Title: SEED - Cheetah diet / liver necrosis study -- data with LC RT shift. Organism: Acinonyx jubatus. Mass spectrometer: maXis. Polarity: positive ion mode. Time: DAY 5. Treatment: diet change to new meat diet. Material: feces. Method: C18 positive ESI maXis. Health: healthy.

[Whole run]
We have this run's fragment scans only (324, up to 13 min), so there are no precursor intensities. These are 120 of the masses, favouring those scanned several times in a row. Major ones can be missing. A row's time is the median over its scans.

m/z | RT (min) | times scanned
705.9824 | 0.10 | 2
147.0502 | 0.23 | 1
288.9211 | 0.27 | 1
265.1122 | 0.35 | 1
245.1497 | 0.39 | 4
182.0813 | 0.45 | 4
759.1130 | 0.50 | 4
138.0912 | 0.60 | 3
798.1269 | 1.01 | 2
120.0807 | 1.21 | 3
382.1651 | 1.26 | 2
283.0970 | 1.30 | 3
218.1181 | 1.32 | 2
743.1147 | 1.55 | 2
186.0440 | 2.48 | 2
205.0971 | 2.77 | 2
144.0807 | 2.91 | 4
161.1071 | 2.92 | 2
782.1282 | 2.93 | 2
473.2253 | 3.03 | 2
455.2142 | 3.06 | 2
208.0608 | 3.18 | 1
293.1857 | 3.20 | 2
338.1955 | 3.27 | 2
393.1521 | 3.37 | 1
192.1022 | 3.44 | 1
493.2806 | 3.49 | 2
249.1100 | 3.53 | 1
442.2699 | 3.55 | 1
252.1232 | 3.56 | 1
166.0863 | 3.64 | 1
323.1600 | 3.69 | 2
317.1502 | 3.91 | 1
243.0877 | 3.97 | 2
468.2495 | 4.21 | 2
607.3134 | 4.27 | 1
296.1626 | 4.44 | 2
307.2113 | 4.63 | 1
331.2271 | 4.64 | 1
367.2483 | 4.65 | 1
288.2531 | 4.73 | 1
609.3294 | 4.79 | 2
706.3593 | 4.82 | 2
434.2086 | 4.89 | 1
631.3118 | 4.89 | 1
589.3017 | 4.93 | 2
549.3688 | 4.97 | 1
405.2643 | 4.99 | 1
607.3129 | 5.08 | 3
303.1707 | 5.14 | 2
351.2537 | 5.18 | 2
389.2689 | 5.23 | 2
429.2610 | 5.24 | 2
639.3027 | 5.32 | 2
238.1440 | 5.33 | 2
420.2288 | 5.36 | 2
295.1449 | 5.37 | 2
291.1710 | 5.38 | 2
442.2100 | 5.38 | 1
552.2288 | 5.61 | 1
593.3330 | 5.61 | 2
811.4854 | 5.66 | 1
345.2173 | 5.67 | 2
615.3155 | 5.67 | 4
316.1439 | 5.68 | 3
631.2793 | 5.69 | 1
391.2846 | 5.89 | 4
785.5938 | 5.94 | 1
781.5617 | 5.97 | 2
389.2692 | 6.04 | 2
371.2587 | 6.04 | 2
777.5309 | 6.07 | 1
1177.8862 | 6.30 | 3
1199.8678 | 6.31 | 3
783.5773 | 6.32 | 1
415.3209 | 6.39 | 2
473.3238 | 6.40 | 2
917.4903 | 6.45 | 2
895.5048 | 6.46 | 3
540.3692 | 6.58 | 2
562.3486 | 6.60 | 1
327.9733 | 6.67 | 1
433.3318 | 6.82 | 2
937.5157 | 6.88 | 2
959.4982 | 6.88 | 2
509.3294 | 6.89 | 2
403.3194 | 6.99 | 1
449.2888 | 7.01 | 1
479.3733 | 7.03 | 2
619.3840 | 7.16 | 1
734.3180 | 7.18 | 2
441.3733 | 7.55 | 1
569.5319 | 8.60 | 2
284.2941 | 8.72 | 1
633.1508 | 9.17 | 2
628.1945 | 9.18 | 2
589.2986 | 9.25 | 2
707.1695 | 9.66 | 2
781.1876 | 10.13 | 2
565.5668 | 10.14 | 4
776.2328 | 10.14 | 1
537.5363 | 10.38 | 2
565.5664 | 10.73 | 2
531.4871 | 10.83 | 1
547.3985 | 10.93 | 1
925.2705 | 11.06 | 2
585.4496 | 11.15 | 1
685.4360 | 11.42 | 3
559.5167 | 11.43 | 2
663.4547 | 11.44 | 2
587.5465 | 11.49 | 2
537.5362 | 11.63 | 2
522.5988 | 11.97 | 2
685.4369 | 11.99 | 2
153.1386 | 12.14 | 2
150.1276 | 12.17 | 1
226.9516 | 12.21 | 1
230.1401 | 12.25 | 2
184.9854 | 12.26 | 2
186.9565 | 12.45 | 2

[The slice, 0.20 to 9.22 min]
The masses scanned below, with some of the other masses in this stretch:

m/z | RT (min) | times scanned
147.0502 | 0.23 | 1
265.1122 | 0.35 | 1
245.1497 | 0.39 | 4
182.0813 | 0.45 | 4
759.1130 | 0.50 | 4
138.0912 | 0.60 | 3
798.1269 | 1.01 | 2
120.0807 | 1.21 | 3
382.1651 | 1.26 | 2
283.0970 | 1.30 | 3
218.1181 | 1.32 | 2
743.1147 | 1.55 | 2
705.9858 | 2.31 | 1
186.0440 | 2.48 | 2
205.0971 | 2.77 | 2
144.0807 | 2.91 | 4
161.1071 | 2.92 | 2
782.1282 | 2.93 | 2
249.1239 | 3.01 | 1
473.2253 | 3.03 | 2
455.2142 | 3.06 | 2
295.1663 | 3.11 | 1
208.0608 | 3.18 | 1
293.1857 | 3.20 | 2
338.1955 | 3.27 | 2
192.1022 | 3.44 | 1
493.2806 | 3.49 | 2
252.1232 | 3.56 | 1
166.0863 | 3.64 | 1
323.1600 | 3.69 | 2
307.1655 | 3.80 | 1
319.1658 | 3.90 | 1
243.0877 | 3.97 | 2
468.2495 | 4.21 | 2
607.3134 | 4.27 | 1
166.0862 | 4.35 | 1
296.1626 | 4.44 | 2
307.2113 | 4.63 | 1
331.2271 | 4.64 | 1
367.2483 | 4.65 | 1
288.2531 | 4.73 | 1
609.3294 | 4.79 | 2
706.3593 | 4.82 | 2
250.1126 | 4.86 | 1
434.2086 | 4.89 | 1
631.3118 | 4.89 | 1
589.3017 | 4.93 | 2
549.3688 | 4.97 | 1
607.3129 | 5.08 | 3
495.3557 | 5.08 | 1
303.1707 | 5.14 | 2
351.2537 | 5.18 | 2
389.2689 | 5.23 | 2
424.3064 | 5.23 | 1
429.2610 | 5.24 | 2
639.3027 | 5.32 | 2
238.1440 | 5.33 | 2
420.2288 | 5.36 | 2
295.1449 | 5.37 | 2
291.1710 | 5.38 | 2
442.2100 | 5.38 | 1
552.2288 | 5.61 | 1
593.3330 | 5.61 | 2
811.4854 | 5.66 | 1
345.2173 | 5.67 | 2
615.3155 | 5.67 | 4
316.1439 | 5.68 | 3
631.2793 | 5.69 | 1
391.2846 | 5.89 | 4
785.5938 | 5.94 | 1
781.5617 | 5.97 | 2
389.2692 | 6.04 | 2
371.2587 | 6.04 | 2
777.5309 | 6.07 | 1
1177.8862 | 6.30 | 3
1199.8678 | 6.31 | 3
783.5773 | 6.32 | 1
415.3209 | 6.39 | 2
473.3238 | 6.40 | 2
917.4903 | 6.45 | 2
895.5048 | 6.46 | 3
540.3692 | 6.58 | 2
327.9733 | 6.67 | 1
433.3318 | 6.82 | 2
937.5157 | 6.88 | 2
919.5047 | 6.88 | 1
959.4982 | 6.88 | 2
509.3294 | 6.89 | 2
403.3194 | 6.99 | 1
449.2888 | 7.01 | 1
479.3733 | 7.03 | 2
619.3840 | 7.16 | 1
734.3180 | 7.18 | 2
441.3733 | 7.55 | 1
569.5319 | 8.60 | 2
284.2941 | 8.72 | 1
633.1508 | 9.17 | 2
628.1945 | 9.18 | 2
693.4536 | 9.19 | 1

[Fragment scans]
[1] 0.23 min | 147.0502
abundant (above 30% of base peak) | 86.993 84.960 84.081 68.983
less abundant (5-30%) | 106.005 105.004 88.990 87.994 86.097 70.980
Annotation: Precursor loses C3H6 to 105.004.

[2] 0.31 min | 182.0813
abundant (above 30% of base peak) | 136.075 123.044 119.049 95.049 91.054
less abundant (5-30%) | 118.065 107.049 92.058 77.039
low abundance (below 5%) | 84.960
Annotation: C9H11NO3, seen as [M+H]+. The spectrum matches Tyrosine, NC(Cc1ccc(O)cc1)C(=O)O (MSI level 2). Class: Carboxylic acids and derivatives.
Peak assignments:
77.039 = C6H5+ phenyl
91.054 = C7H7+ benzyl/tropylium
95.049 = C6H7O+ (loss of C3H5NO2)
107.049 = C7H7O+ hydroxybenzyl
119.049 = C8H7O+ (loss of CH5NO2)
123.044 = C7H7O2+ (loss of C2H5NO)
136.075 = C8H10NO+ tyrosine immonium

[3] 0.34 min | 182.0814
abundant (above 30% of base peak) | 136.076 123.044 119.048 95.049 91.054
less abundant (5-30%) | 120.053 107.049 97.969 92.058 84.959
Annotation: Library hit: Tyrosine; C9H11NO3; [M+H]+; Oc1ccc(CC(N)C(=O)O)cc1. (Organic acids and derivatives / Carboxylic acids and derivatives).
Peak assignments:
91.054 = C7H7+ benzyl/tropylium
95.049 = C6H7O+ (loss of C3H5NO2)
107.049 = C7H7O+ hydroxybenzyl
119.048 = C8H7O+ (loss of CH5NO2)
123.044 = C7H7O2+ (loss of C2H5NO)
136.076 = C8H10NO+ tyrosine immonium

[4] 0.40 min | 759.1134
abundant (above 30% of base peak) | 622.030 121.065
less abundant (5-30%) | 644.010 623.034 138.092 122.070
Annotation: C29H24FN8O14S+ fits the precursor's mass; [M+H]+ of C29H23FN8O14S. Structure not assigned.
Peak assignments:
121.065 = C8H9O+
644.010 = C23H11FN7O13S+

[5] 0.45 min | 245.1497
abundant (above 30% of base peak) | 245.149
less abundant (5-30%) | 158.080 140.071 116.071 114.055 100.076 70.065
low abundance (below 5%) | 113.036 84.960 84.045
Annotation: Likely formula C11H21N2O4 ([M]+, ion C11H21N2O4+). Confidence 0.91. Likely class: Carboxylic acids and derivatives.
Ranked candidates for C11H21N2O4 [M]+:
C[N+](C)(C)C(CO)C(=O)N1CCCC1C(=O)O (in silico): 0.18
other: 0.82
Peak assignments:
70.065 = C4H8N+
84.045 = C4H6NO+
100.076 = C5H10NO+
114.055 = C5H8NO2+
116.071 = C5H10NO2+
140.071 = C7H10NO2+
245.149 = C11H21N2O4+ (precursor)

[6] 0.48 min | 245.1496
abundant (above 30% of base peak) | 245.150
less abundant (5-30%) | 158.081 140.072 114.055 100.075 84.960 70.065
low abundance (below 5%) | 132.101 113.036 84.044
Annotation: Likely formula C11H21N2O4 ([M]+, ion C11H21N2O4+). Confidence 0.90. Likely class: Carboxylic acids and derivatives.
Ranked candidates for C11H21N2O4 [M]+:
C[N+](C)(C)C(CO)C(=O)N1CCCC1C(=O)O (in silico): 0.18
other: 0.82
Peak assignments:
70.065 = C4H8N+
84.044 = C4H6NO+
100.075 = C5H10NO+
114.055 = C5H8NO2+
132.101 = C6H14NO2+
140.072 = C7H10NO2+
158.081 = C7H12NO3+ (loss of C4H9NO)
245.150 = C11H21N2O4+ (precursor)

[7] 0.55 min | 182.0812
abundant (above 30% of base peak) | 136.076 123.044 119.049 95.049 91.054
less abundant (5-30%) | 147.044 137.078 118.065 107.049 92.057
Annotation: Level 2: Tyrosine | C9H11NO3 | [M+H]+ | NC(Cc1ccc(O)cc1)C(=O)O Isomers are not excluded. Compound class: Organic acids and derivatives / Carboxylic acids and derivatives.
Peak assignments:
91.054 = C7H7+ benzyl/tropylium
95.049 = C6H7O+ (loss of C3H5NO2)
107.049 = C7H7O+ hydroxybenzyl
118.065 = C8H8N+ (loss of CH2O2 + H2O)
119.049 = C8H7O+ (loss of CH5NO2)
123.044 = C7H7O2+ (loss of C2H5NO)
136.076 = C8H10NO+ tyrosine immonium
147.044 = C9H7O2+ (loss of H2O + NH3)

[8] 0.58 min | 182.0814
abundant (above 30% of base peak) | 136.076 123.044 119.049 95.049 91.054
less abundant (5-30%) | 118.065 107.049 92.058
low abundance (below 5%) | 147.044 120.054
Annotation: Level 2: Tyrosine | C9H11NO3 | [M+H]+ | NC(Cc1ccc(O)cc1)C(=O)O. Belongs to Organic acids and derivatives > Carboxylic acids and derivatives.
Peak assignments:
91.054 = C7H7+ benzyl/tropylium
95.049 = C6H7O+ (loss of C3H5NO2)
107.049 = C7H7O+ hydroxybenzyl
118.065 = C8H8N+ (loss of CH2O2 + H2O)
119.049 = C8H7O+ (loss of CH5NO2)
123.044 = C7H7O2+ (loss of C2H5NO)
136.076 = C8H10NO+ tyrosine immonium
147.044 = C9H7O2+ (loss of H2O + NH3)

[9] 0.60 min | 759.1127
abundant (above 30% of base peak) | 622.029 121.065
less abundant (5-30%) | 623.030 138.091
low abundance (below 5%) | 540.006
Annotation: Low-mass fragments fit 138.091 C8H12NO+, 121.065 C8H9O+.

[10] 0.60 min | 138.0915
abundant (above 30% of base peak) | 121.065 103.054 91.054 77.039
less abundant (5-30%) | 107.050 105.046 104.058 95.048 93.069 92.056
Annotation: Level 2: Tyramine | C8H11NO | [M+H]+ | NCCc1ccc(O)cc1. Belongs to Benzenoids > Benzene and substituted derivatives.
Peak assignments:
77.039 = C6H5+ phenyl
91.054 = C7H7+ benzyl/tropylium
95.048 = C6H7O+ (loss of C2H5N)
103.054 = C8H7+ (loss of H2O + NH3)
121.065 = C8H9O+ (loss of NH3)

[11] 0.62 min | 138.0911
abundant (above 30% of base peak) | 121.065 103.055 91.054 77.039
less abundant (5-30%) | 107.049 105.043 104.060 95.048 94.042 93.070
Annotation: C8H11NO, seen as [M+H]+. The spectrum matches Tyramine, NCCc1ccc(O)cc1 (MSI level 2). (Benzenoids > Benzene and substituted derivatives).
Peak assignments:
77.039 = C6H5+ phenyl
91.054 = C7H7+ benzyl/tropylium
93.070 = C7H9+ (loss of CH3NO)
95.048 = C6H7O+ (loss of C2H5N)
103.055 = C8H7+ (loss of H2O + NH3)
121.065 = C8H9O+ (loss of NH3)

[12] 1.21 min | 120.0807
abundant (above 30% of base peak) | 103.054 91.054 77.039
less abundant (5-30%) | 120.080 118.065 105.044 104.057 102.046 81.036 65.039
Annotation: Composition C8H10N+; not identified further. Confidence 1.00.
Peak assignments:
65.039 = C5H5+ (loss of C3H5N)
77.039 = C6H5+ (loss of C2H5N)
91.054 = C7H7+ (loss of CH3N)
103.054 = C8H7+ (loss of NH3)
120.080 = C8H10N+ (precursor)

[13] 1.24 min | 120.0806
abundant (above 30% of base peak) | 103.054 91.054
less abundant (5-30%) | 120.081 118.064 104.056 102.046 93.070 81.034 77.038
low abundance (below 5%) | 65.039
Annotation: Composition C8H10N+; not identified further. Confidence 1.00.
Peak assignments:
65.039 = C5H5+ (loss of C3H5N)
77.038 = C6H5+ (loss of C2H5N)
91.054 = C7H7+ (loss of CH3N)
93.070 = C7H9+ (loss of HCN)
103.054 = C8H7+ (loss of NH3)
120.081 = C8H10N+ (precursor)

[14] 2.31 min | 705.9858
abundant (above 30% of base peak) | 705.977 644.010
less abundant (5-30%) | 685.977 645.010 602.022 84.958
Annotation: Not annotated.

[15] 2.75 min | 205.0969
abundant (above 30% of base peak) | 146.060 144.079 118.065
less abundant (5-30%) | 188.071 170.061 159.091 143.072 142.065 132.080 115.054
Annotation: C11H12N2O2, seen as [M+H]+. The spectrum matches Tryptophan, NC(Cc1c[nH]c2ccccc12)C(=O)O (MSI level 2). Stereochemistry is not determined. Class: Indoles and derivatives.
Peak assignments:
115.054 = C9H7+ (loss of C2H6N2O2)
118.065 = C8H8N+ (loss of C3H5NO2)
132.080 = C9H10N+ (loss of C2H3NO2)
142.065 = C10H8N+ (loss of CH5NO2)
143.072 = C10H9N+•
146.060 = C9H8NO+ (loss of C2H5NO)
159.091 = C10H11N2+ tryptophan immonium
170.061 = C11H8NO+ (loss of H2O + NH3)
188.071 = C11H10NO2+ (loss of NH3)

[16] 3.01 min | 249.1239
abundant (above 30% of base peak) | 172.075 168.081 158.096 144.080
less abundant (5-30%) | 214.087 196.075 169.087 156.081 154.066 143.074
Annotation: Likely formula C13H16N2O3 ([M+H]+, ion C13H17N2O3+). Confidence 0.82.
Ranked candidates for C13H16N2O3 [M+H]+:
2-amino-3-[2-(2-hydroxyethyl)-1H-indol-3-yl]propanoic acid, NC(Cc1c(CCO)[nH]c2ccccc12)C(=O)O: 0.26
NC(CC12COCC1Nc1ccccc12)C(=O)O: 0.06
NC(CC12CCOC1Nc1ccccc12)C(=O)O: 0.04
NC(CC12OCCC1Nc1ccccc12)C(=O)O: 0.04
other: 0.60
Peak assignments:
143.074 = C10H9N+•
144.080 = C10H10N+
154.066 = C11H8N+
156.081 = C11H10N+ (loss of C2H7NO3)
158.096 = C11H12N+ (loss of C2H5NO3)
168.081 = C12H10N+
172.075 = C11H10NO+ (loss of C2H7NO2)
196.075 = C13H10NO+ (loss of 2 H2O + NH3)
214.087 = C13H12NO2+ (loss of H2O + NH3)

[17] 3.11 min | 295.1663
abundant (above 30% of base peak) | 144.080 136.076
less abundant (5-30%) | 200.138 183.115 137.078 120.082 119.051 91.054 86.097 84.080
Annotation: Tentatively H-Tyr-Ile-OH, CCC(C)C(NC(=O)C(N)Cc1ccc(O)cc1)C(=O)O or a related isomer (C15H22N2O4, [M+H]+). Confidence 0.59. Likely class: Carboxylic acids and derivatives.
Ranked candidates for C15H22N2O4 [M+H]+:
H-Tyr-Ile-OH, CCC(C)C(NC(=O)C(N)Cc1ccc(O)cc1)C(=O)O: 0.19
H-Tyr-Leu-OH, CC(C)CC(NC(=O)C(N)Cc1ccc(O)cc1)C(=O)O: 0.09
other: 0.72
Peak assignments:
84.080 = C5H10N+
86.097 = C5H12N+
91.054 = C7H7+
136.076 = C8H10NO+
144.080 = C10H10N+

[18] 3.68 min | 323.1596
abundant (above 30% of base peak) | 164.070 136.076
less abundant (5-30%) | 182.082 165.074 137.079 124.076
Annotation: Best ion formula, uncertain: C16H23N2O5+. Confidence 0.51.
Peak assignments:
124.076 = C7H10NO+
136.076 = C8H10NO+
164.070 = C9H10NO2+
182.082 = C9H12NO3+

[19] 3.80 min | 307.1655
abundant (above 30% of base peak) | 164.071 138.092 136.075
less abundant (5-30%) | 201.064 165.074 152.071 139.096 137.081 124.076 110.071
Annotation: Composition C16H23N2O4+; not identified further. This scan alone may not settle the call. Confidence 0.92.
Peak assignments:
124.076 = C7H10NO+
138.092 = C8H12NO+
152.071 = C8H10NO2+
164.071 = C9H10NO2+

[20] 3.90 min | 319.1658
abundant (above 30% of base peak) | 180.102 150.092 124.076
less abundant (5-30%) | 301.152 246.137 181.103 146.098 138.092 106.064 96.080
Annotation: Best ion formula, uncertain: C17H23N2O4+. Confidence 0.82.
Peak assignments:
96.080 = C6H10N+
106.064 = C7H8N+
124.076 = C7H10NO+
138.092 = C8H12NO+
150.092 = C9H12NO+
180.102 = C10H14NO2+

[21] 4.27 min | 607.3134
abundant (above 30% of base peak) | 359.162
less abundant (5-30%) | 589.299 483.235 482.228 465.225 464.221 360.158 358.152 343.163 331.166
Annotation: Likely formula C33H42N4O7 ([M+H]+, ion C33H43N4O7+). Confidence 0.93. Likely class: Tetrapyrroles and derivatives.
Peak assignments:
343.163 = C16H25NO7+•
358.152 = C19H22N2O5+•
360.158 = C21H20N4O2+•
464.221 = C31H30NO3+
465.225 = C26H31N3O5+•
482.228 = C26H32N3O6+

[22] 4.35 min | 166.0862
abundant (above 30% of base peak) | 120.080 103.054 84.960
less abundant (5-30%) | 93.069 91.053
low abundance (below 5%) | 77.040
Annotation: [M+H]+ of C9H11NO2; best candidate, uncertain: Phenylalanine, NC(Cc1ccccc1)C(=O)O. Confidence 0.67. Likely class: Carboxylic acids and derivatives.
Ranked candidates for C9H11NO2 [M+H]+:
Phenylalanine, NC(Cc1ccccc1)C(=O)O: 0.67
other: 0.33
Peak assignments:
77.040 = C6H5+ (loss of C3H7NO2)
93.069 = C7H9+ (loss of C2H3NO2)
103.054 = C8H7+ (loss of CH5NO2)
120.080 = C8H10N+ (loss of CH2O2)

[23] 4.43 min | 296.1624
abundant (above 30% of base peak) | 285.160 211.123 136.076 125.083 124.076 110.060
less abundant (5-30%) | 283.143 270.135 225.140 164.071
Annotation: Low-mass fragments fit 136.076 C8H10NO+, 125.083 C5H9N4+, 124.076 C7H10NO+, 110.060 C6H8NO+. Possible markers: 136.076 (tyrosine immonium).

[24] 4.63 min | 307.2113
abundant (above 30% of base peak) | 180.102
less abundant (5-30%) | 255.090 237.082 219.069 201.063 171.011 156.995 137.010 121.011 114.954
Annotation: Unknown.

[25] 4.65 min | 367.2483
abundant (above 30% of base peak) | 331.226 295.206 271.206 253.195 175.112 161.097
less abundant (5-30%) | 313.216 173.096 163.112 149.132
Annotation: [M+H]+ of C21H34O5; best candidate, uncertain: Cortolone, CC12CCC(O)CC1CCC1C2C(=O)CC2(C)C1CCC2(O)C(O)CO. Confidence 0.56. Likely class: Steroids and steroid derivatives.
Ranked candidates for C21H34O5 [M+H]+:
Cortolone, CC12CCC(O)CC1CCC1C2C(=O)CC2(C)C1CCC2(O)C(O)CO: 0.56
other: 0.44
Peak assignments:
149.132 = C11H17+
161.097 = C11H13O+
163.112 = C11H15O+
173.096 = C12H13O+
175.112 = C12H15O+
253.195 = C19H25+
271.206 = C19H27O+
295.206 = C21H27O+
313.216 = C21H29O2+ (loss of 3 H2O)
331.226 = C21H31O3+ (loss of 2 H2O)

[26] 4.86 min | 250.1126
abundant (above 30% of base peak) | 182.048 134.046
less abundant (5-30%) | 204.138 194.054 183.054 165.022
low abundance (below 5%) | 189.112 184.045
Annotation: Composition C11H16N5S+; not identified further. This scan alone may not settle the call.

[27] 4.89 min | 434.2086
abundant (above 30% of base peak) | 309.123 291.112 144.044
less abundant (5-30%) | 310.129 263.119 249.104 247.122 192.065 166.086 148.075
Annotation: Likely formula C25H27N3O4 ([M+H]+, ion C25H28N3O4+). Confidence 0.78.
Peak assignments:
144.044 = C9H6NO+
148.075 = C9H10NO+
166.086 = C9H12NO2+
192.065 = C10H10NO3+
247.122 = C17H15N2+
291.112 = C18H15N2O2+
309.123 = C18H17N2O3+

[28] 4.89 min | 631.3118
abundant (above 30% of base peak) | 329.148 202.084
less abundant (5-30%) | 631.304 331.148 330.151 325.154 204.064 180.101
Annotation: Best ion formula, uncertain: C33H44N4NaO7+. Confidence 0.51.
Ranked candidates for C33H44N4O7 [M+Na]+:
CCC1=C(C)C(Cc2[nH]c(Cc3[nH]c(CC4NC(=O)C(C)=C4CCO)c(C)c3CCC(=O)O)c(CCC(=O)O)c2C)NC1=O: 0.25
other: 0.75
Peak assignments:
202.084 = C10H13NNaO2+
325.154 = C19H21N2O3+
329.148 = C16H22N2NaO4+
631.304 = C33H44N4NaO7+ (precursor)

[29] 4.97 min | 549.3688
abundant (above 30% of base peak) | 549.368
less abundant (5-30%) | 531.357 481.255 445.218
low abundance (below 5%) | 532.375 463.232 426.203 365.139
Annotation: Precursor loses H2O to 531.357. Candidate ion formulas, none certain: C34H49N2O4+ 0.59.

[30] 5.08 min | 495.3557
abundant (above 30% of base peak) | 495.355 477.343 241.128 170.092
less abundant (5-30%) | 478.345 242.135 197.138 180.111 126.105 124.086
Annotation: Likely formula C26H46N4O5 ([M+H]+, ion C26H47N4O5+).

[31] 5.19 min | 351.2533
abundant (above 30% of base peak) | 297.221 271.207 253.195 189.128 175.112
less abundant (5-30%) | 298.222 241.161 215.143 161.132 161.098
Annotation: [M+H]+ of C21H34O4; best candidate, uncertain: Pregnanetriolone, CC(O)C1(O)CCC2C3CCC4CC(O)CCC4(C)C3C(=O)CC21C.

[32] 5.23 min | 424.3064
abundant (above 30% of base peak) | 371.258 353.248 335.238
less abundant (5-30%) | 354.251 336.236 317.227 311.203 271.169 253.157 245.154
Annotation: [M+NH4]+ of C24H38O5; best candidate, uncertain: 7-Ketodeoxycholic acid, CC(CCC(=O)O)C1CCC2C3C(=O)CC4CC(O)CCC4(C)C3CC(O)C12C. Confidence 0.65. Likely class: Steroids and steroid derivatives.
Ranked candidates for C24H38O5 [M+NH4]+:
7-Ketodeoxycholic acid, CC(CCC(=O)O)C1CCC2C3C(=O)CC4CC(O)CCC4(C)C3CC(O)C12C: 0.65
other: 0.35
Peak assignments:
335.238 = C24H31O+
353.248 = C24H33O2+
371.258 = C24H35O3+ (loss of 2 H2O + NH3)

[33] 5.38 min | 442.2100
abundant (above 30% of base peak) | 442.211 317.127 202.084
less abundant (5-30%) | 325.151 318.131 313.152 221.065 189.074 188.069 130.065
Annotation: Likely formula C25H29N3O3 ([M+Na]+, ion C25H29N3NaO3+). Confidence 0.78.
Peak assignments:
130.065 = C9H8N+
188.069 = C9H11NNaO2+
202.084 = C10H13NNaO2+
313.152 = C16H22N2NaO3+
317.127 = C18H18N2NaO2+
325.151 = C17H22N2NaO3+
442.211 = C25H29N3NaO3+ (precursor)

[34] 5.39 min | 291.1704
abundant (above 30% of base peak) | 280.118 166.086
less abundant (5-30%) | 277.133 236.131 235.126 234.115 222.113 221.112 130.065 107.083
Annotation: Low-mass fragments fit 130.065 C9H8N+.

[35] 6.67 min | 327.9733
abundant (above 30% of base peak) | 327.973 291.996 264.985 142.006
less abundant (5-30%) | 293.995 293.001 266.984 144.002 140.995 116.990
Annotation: Likely formula C9H5Cl2F6NO ([M+H]+, ion C9H6Cl2F6NO+). Confidence 0.89.
Ranked candidates for C9H5Cl2F6NO [M+H]+:
2,5-dichloro-4-(1,1,2,3,3,3-hexafluoropropoxy)aniline, Nc1cc(Cl)c(OC(F)(F)C(F)C(F)(F)F)cc1Cl: 0.48
Nc1c(Cl)cc(OC(F)(F)C(F)C(F)(F)F)cc1Cl (in silico): 0.03
other: 0.49
Peak assignments:
116.990 = C5H3ClF+
142.006 = C6H5ClNO+
264.985 = C8H4ClF6O+ (loss of CH2ClN)
291.996 = C9H5ClF6NO+ (loss of HCl)
327.973 = C9H6Cl2F6NO+ (precursor)

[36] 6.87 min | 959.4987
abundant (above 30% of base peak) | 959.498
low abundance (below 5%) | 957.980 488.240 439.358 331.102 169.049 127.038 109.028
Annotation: Likely formula C49H76O17 ([M+Na]+, ion C49H76NaO17+). Another ion of the same compound would help confirm this. Confidence 0.89.
Peak assignments:
109.028 = C6H5O2+
127.038 = C6H7O3+
169.049 = C8H9O4+
331.102 = C14H19O9+
439.358 = C30H47O2+
488.240 = C27H36O8+•
959.498 = C49H76NaO17+ (precursor)

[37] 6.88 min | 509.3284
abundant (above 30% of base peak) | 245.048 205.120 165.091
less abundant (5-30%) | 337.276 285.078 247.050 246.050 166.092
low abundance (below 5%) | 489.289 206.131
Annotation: Likely formula C29H48O5S ([M+H]+, ion C29H49O5S+). Confidence 0.88.
Ranked candidates for C29H48O5S [M+H]+:
Cc1c(C)c2c(c(C)c1OS(=O)(=O)O)CCC(C)(C=CCC(C)CCCC(C)CCCC(C)C)O2 (in silico): 0.10
other: 0.90
Peak assignments:
165.091 = C10H13O2+
245.048 = C10H13O5S+

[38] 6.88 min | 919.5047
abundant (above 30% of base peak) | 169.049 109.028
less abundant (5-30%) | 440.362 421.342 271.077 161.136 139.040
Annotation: Composition C49H75O16+; not identified further. This scan alone may not settle the call. Confidence 0.94.
Peak assignments:
109.028 = C6H5O2+
139.040 = C7H7O3+
169.049 = C8H9O4+

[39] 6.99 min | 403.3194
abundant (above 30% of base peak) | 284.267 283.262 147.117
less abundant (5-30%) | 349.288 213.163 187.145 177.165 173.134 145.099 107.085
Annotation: Best ion formula, uncertain: C26H43O3+. This scan alone may not settle the call.

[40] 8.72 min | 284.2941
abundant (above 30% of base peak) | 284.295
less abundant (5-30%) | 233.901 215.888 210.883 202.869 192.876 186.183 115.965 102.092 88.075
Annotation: Likely formula C18H37NO ([M+H]+, ion C18H38NO+).

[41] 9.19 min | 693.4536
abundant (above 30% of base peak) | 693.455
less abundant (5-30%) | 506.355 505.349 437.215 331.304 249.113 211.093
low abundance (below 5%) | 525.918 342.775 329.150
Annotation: Best ion formula, uncertain: C37H66NaO10+.
Peak assignments:
211.093 = C9H16NaO4+
249.113 = C14H17O4+
437.215 = C21H34NaO8+
505.349 = C28H50NaO6+
693.455 = C37H66NaO10+ (precursor)

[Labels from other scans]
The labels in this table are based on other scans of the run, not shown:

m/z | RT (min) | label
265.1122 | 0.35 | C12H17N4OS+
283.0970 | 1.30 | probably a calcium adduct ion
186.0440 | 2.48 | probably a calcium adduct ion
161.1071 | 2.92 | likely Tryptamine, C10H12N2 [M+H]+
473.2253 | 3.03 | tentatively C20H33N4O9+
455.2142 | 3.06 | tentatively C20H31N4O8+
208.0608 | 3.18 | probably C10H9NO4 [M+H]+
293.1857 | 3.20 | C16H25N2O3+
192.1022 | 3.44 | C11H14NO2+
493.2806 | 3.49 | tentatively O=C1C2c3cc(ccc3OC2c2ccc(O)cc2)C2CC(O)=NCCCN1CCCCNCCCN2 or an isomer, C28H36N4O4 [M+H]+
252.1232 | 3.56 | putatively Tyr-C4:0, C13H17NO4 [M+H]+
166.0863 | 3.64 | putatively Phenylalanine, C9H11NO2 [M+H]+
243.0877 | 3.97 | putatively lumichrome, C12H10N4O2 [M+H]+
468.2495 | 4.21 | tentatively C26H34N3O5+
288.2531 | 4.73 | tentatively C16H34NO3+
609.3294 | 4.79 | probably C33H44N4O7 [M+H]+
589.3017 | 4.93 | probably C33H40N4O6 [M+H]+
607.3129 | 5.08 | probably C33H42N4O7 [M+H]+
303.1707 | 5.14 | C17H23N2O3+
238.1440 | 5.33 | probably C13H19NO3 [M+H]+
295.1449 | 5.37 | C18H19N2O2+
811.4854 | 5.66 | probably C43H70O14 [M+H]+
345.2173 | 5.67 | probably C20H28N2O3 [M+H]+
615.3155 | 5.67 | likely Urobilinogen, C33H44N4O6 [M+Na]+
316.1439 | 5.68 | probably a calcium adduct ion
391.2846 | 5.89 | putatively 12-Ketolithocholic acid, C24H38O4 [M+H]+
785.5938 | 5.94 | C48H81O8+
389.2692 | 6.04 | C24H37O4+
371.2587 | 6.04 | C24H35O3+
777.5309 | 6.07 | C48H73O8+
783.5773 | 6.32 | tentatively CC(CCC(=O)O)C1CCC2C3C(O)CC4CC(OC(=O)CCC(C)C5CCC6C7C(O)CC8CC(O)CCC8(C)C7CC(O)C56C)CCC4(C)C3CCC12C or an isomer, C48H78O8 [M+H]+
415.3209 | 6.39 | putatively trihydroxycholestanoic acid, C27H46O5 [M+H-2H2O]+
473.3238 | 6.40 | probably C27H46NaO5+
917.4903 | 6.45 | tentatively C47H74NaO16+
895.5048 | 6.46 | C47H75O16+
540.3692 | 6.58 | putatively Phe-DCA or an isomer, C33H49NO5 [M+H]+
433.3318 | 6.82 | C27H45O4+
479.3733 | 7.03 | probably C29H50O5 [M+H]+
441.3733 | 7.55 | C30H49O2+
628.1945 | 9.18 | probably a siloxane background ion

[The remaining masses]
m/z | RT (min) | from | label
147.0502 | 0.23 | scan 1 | no label
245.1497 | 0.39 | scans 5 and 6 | probably C11H21N2O4 [M]+
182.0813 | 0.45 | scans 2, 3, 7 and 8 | putatively Tyrosine, C9H11NO3 [M+H]+
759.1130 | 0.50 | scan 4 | probably C29H23FN8O14S [M+H]+
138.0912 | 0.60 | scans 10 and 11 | putatively Tyramine, C8H11NO [M+H]+
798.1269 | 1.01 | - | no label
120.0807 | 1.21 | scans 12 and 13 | C8H10N+
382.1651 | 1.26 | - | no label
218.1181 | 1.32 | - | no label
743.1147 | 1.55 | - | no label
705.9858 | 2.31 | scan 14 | no label
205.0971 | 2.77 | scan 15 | putatively Tryptophan, C11H12N2O2 [M+H]+
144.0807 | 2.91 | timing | probably [M+H-NH3]+ of the molecule that gives 161.1071 (likely Tryptamine)
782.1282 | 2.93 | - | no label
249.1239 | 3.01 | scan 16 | probably C13H16N2O3 [M+H]+
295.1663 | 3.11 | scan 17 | tentatively H-Tyr-Ile-OH or an isomer, C15H22N2O4 [M+H]+
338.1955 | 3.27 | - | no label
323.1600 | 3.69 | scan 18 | tentatively C16H23N2O5+
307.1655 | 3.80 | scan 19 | probably C16H23N2O4+
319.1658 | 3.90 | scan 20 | tentatively C17H23N2O4+
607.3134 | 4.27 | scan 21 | probably C33H42N4O7 [M+H]+
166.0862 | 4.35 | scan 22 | tentatively Phenylalanine, C9H11NO2 [M+H]+
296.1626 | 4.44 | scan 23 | no label
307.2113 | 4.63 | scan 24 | no label
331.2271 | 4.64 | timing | probably [M+H-2H2O]+ of the molecule that gives 367.2483 (tentatively Cortolone)
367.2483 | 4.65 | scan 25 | tentatively Cortolone, C21H34O5 [M+H]+
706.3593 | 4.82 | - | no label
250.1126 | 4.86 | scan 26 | probably C11H16N5S+
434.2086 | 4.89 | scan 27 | probably C25H27N3O4 [M+H]+
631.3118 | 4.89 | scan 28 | tentatively C33H44N4NaO7+
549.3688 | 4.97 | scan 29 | no label
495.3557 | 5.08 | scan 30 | probably C26H46N4O5 [M+H]+
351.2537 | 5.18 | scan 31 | tentatively Pregnanetriolone, C21H34O4 [M+H]+
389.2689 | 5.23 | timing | probably [M+H-H2O]+ of the molecule that gives 424.3064 (tentatively 7-Ketodeoxycholic acid)
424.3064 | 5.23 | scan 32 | tentatively 7-Ketodeoxycholic acid, C24H38O5 [M+NH4]+
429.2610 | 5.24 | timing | probably [M+Na]+ of the molecule that gives 424.3064 (tentatively 7-Ketodeoxycholic acid)
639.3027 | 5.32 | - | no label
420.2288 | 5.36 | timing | probably [M+H]+ of the molecule that gives 442.2100 (C25H29N3O3)
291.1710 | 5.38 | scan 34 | no label
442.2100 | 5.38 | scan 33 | probably C25H29N3O3 [M+Na]+
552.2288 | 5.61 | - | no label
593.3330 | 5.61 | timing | probably [M+H]+ of the molecule that gives 615.3155 (likely Urobilinogen)
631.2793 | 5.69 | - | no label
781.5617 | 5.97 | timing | probably [2M+H]+ of the molecule that gives 391.2846 (putatively 12-Ketolithocholic acid)
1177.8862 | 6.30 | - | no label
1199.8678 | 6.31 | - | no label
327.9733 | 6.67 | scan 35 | probably C9H5Cl2F6NO [M+H]+
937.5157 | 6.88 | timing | probably [M+H]+ of the molecule that gives 959.4982 (C49H76O17)
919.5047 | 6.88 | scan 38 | probably C49H75O16+
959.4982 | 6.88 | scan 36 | probably C49H76O17 [M+Na]+
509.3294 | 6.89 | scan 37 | probably C29H48O5S [M+H]+
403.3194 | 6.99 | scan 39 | tentatively C26H43O3+
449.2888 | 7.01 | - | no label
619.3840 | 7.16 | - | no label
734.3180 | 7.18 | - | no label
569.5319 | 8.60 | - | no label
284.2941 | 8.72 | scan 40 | probably C18H37NO [M+H]+
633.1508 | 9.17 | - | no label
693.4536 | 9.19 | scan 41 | tentatively C37H66NaO10+

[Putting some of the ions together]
- At 2.92 min, 2 masses probably come from one molecule, likely Tryptamine (C10H12N2): 161.1071 [M+H]+ and 144.0807 [M+H-NH3]+.
- At 4.65 min, 2 masses probably come from one molecule, tentatively Cortolone (C21H34O5): 367.2483 [M+H]+ and 331.2271 [M+H-2H2O]+.
- At 5.23 min, 3 masses probably come from one molecule, tentatively 7-Ketodeoxycholic acid (C24H38O5): 424.3064 [M+NH4]+, 429.2610 [M+Na]+ and 389.2689 [M+H-H2O]+.
- At 5.38 min, 2 masses probably come from one molecule, C25H29N3O3: 442.2100 [M+Na]+ and 420.2288 [M+H]+.
- At 5.67 min, 2 masses probably come from one molecule, likely Urobilinogen (C33H44N4O6): 615.3155 [M+Na]+ and 593.3330 [M+H]+.
- At 5.89 min, 2 masses probably come from one molecule, putatively 12-Ketolithocholic acid (C24H38O4): 391.2846 [M+H]+ and 781.5617 [2M+H]+.
- At 6.88 min, 2 masses probably come from one molecule, C49H76O17: 959.4982 [M+Na]+ and 937.5157 [M+H]+.